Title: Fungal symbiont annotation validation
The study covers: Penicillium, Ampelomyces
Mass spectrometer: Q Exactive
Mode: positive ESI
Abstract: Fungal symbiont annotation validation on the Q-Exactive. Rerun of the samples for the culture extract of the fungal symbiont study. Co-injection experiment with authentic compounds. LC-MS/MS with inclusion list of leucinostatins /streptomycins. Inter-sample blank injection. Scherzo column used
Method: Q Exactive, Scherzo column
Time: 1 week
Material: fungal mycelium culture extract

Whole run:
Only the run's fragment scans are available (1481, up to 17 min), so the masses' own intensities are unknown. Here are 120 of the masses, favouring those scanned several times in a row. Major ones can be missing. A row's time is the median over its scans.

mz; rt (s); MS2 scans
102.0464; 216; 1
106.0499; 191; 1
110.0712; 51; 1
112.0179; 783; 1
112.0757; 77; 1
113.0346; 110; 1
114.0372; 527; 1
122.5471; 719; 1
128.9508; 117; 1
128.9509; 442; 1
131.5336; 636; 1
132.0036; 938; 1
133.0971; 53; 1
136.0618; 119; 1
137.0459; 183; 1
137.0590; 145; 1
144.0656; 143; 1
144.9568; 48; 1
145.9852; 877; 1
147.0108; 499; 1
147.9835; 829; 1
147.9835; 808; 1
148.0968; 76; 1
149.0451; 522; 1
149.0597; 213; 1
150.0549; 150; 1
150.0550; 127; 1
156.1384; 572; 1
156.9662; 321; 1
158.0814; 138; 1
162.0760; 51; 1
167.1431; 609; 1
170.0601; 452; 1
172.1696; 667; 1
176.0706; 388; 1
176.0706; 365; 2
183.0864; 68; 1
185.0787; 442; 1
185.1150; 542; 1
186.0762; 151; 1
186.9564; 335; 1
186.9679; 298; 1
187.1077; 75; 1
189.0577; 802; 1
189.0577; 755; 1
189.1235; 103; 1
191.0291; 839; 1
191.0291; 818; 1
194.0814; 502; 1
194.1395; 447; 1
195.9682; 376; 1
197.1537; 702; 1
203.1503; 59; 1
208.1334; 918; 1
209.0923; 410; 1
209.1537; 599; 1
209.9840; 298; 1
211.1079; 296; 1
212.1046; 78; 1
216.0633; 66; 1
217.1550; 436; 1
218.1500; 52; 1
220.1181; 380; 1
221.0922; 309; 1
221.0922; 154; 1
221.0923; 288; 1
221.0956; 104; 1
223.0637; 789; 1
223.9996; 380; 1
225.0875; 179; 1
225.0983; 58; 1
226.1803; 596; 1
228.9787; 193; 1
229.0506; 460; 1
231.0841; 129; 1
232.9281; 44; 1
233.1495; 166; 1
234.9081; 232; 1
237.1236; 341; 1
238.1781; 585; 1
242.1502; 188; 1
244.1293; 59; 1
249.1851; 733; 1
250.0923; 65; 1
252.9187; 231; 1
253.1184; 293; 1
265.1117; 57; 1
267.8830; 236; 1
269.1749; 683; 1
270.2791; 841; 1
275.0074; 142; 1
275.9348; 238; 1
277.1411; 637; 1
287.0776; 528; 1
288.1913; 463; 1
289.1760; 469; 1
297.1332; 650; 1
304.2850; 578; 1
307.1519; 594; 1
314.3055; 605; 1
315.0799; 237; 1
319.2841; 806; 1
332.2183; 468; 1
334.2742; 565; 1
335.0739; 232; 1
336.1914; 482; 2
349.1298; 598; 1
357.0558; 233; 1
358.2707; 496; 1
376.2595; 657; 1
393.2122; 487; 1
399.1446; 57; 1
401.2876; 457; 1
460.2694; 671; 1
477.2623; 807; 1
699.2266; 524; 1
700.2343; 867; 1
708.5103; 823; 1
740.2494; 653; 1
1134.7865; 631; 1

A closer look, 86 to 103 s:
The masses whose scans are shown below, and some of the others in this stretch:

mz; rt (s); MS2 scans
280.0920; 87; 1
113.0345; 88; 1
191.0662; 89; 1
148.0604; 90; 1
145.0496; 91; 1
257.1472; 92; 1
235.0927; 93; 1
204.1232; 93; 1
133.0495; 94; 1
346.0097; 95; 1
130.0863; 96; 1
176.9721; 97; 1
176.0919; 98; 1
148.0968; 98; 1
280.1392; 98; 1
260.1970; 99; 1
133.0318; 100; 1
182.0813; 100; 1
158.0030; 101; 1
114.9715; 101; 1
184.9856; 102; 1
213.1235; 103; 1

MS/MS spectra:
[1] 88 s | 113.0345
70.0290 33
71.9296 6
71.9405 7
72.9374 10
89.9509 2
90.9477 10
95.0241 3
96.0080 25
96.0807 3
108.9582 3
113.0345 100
[M+H]+ of C4H4N2O2, probably Uracil, O=c1cc[nH]c(=O)[nH]1. (p = 0.76).
Peak assignments: 113.0345 = precursor | 96.0080 = C4H2NO2+ (NH3 lost) | 95.0241 = C4H3N2O+ (H2O lost) | 70.0290 = C3H4NO+ (HNCO lost)
Structure candidates for C4H4N2O2 [M+H]+, most likely first: 0.76 Uracil, O=c1cc[nH]c(=O)[nH]1 | 0.24 something else

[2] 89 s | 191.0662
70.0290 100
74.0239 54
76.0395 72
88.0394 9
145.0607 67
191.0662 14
[M+H]+ of C6H10N2O5; best candidate, uncertain: H-ASP(GLY-OH)-OH, NC(CC(=O)NCC(=O)O)C(=O)O. (p = 0.57).
Peak assignments: 191.0662 = precursor | 145.0607 = C5H9N2O3+ (CH2O2 lost) | 88.0394 = C3H6NO2+ | 76.0395 = C2H6NO2+ | 74.0239 = C2H4NO2+ | 70.0290 = C3H4NO+
Structure candidates for C6H10N2O5 [M+H]+, most likely first: 0.57 H-ASP(GLY-OH)-OH, NC(CC(=O)NCC(=O)O)C(=O)O | 0.08 NC(CC(=O)O)C(=O)NCC(=O)O | 0.35 something else

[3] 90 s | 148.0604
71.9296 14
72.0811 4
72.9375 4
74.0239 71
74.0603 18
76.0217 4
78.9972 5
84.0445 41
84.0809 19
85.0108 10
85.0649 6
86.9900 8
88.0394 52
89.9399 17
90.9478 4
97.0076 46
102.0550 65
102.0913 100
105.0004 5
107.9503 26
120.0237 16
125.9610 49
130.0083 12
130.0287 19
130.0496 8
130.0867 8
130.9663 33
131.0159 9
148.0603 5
Likely formula C5H9NO4 ([M+H]+, ion C5H10NO4+). Much of the strong signal is not assigned to this ion.

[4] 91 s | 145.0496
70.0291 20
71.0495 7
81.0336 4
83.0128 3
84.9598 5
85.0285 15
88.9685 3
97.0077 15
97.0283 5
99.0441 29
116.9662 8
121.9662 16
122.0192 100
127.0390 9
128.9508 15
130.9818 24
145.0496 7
Ion formula probably C6H9O4+. Possibly formed in the source. Much of the strong signal is not assigned to this ion.

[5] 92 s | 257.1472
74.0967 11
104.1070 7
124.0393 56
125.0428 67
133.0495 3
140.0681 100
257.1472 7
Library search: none. No formula scored well. Fragments with one fitting formula: 104.1070 C5H14NO+, 74.0967 C4H12N+.

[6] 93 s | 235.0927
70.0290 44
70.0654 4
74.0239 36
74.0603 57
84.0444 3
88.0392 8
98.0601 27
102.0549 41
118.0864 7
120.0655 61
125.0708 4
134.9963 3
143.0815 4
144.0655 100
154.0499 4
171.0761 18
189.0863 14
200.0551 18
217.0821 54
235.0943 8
Tentatively beta-aspartyl-threonine, CC(O)C(NC(=O)CC(N)C(=O)O)C(=O)O or a related isomer (C8H14N2O6, [M+H]+). (p = 0.51).
Peak assignments: 235.0943 = precursor | 217.0821 = C8H13N2O5+ (H2O lost) | 200.0551 = C8H10NO5+ (H2O + NH3 lost) | 189.0863 = C7H13N2O4+ (CH2O2 lost) | 171.0761 = C7H11N2O3+ (CH2O2 + H2O lost) | 144.0655 = C6H10NO3+ (C2H5NO3 lost) | 143.0815 = C6H11N2O2+ (C2H4O4 lost) | 125.0708 = C6H9N2O+ | 120.0655 = C4H10NO3+ | 118.0864 = C5H12NO2+ | 102.0549 = C4H8NO2+ | 98.0601 = C5H8NO+ | 88.0392 = C3H6NO2+ | 74.0603 = C3H8NO+ | 74.0239 = C2H4NO2+ | 70.0290 = C3H4NO+
Structure candidates for C8H14N2O6 [M+H]+, most likely first: 0.38 beta-aspartyl-threonine, CC(O)C(NC(=O)CC(N)C(=O)O)C(=O)O | 0.09 aspartylthreonine, CC(O)C(NC(=O)C(N)CC(=O)O)C(=O)O | 0.53 something else

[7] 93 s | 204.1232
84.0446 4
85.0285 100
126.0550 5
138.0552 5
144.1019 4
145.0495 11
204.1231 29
The ion is C9H18NO4+. (p = 1.00).
Peak assignments: 204.1231 = precursor | 145.0495 = C6H9O4+ (C3H9N lost) | 138.0552 = C7H8NO2+ | 126.0550 = C6H8NO2+ | 85.0285 = C4H5O2+ | 84.0446 = C4H6NO+

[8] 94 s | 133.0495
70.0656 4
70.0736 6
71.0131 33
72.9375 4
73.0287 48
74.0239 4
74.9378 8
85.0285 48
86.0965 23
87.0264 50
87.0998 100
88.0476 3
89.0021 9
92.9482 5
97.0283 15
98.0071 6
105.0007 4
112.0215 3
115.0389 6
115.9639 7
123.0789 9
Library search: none. No formula scored well. Mass differences fit 2 H2O to 97.0283, C2H4O2 to 73.0287. Fragments with one fitting formula: 115.0389 C5H7O3+, 85.0285 C4H5O2+, 73.0287 C3H5O2+, 71.0131 C3H3O2+.

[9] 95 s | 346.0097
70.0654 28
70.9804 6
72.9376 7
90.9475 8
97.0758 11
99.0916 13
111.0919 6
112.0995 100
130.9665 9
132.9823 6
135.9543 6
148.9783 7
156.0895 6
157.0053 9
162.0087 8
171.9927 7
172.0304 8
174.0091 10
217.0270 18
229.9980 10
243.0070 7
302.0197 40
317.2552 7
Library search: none. No formula scored well. Mass differences fit CO2 to 302.0197. Fragments with one fitting formula: 111.0919 C6H11N2+, 99.0916 C5H11N2+, 97.0758 C5H9N2+, 70.0654 C4H8N+. Possible markers: 70.0654 (proline immonium).

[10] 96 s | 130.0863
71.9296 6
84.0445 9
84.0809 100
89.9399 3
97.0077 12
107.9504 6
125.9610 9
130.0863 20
Likely formula C6H11NO2 ([M+H]+, ion C6H12NO2+). (p = 0.98).
Peak assignments: 130.0863 = precursor | 84.0809 = C5H10N+ (CH2O2 lost) | 84.0445 = C4H6NO+ (C2H6O lost)
Structure candidates for C6H11NO2 [M+H]+, most likely first: 0.24 Pipecolic acid, O=C(O)C1CCCCN1 | 0.04 N-Methyl-L-proline, CN1CCCC1C(=O)O | 0.72 something else

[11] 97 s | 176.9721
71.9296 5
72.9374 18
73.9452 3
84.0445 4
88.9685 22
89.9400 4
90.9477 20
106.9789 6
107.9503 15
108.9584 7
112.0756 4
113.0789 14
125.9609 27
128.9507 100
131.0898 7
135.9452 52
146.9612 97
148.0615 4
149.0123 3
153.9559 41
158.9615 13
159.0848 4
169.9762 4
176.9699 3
Reads as inorganic or metal-containing ion. (p = 0.80)

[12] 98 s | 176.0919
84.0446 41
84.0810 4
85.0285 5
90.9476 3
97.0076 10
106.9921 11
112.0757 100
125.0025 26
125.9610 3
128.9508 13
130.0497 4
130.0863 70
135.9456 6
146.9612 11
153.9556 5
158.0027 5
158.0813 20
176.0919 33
[M+H]+ of C7H13NO4; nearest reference CCNC(CCC(=O)O)C(=O)O, or a close isomer.
Peak assignments: 176.0919 = precursor | 158.0813 = C7H12NO3+ (H2O lost) | 130.0863 = C6H12NO2+ (CH2O2 lost) | 130.0497 = C5H8NO3+ (C2H6O lost) | 112.0757 = C6H10NO+ (CH2O2 + H2O lost) | 85.0285 = C4H5O2+ (C3H9NO2 lost) | 84.0810 = C5H10N+ (C2H4O4 lost) | 84.0446 = C4H6NO+ (C3H8O3 lost)

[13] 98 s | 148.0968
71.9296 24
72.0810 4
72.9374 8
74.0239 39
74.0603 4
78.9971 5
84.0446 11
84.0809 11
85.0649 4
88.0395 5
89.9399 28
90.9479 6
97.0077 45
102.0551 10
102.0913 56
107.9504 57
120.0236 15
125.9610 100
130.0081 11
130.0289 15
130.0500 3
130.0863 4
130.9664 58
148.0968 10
Ion formula probably C6H14NO3+. Much of the strong signal is not assigned to this ion.

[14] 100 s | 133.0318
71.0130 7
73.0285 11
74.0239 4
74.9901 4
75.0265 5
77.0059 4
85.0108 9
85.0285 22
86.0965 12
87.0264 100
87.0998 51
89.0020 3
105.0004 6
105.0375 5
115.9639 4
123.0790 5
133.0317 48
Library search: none. No formula scored well. Mass differences fit CH2O2 to 87.0264, CH4S to 85.0285. Fragments with one fitting formula: 85.0285 C4H5O2+, 73.0285 C3H5O2+, 71.0130 C3H3O2+.

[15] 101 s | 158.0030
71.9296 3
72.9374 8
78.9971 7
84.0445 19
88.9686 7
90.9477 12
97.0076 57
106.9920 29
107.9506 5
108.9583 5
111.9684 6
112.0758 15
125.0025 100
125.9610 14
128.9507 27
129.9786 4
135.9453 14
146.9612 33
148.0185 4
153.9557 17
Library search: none. No formula scored well.

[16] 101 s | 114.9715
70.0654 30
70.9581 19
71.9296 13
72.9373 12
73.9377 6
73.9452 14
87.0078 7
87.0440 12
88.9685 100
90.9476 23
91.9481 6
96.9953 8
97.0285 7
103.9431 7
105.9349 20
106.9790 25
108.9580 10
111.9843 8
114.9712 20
Probably not a sample metabolite as such: iron adduct ion, FeC2H5NO+. (p = 0.97)

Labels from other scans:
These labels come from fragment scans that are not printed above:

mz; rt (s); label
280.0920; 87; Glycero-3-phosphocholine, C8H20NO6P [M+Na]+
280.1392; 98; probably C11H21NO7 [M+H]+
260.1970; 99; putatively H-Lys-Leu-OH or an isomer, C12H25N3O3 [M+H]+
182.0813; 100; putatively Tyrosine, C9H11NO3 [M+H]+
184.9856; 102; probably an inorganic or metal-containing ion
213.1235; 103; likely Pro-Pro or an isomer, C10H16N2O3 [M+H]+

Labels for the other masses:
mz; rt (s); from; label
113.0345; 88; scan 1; likely Uracil, C4H4N2O2 [M+H]+
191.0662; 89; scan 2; tentatively H-ASP(GLY-OH)-OH, C6H10N2O5 [M+H]+
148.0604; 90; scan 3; probably C5H9NO4 [M+H]+ (the spectrum may be mixed)
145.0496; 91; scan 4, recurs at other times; tentatively C6H9O4+ (the spectrum may be mixed) (perhaps background, or a peak's tail)
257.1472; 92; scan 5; unlabelled
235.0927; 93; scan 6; tentatively beta-aspartyl-threonine or an isomer, C8H14N2O6 [M+H]+
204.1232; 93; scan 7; C9H18NO4+
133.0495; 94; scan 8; unlabelled
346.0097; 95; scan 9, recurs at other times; unlabelled (perhaps background, or a peak's tail)
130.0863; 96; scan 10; probably C6H11NO2 [M+H]+
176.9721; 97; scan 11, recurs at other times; probably an inorganic or metal-containing ion (perhaps background, or a peak's tail)
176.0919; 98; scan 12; tentatively CCNC(CCC(=O)O)C(=O)O or an isomer, C7H13NO4 [M+H]+
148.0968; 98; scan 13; tentatively C6H14NO3+ (the spectrum may be mixed)
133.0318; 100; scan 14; unlabelled
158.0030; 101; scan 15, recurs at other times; unlabelled (perhaps background, or a peak's tail)
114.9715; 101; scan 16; probably an iron adduct ion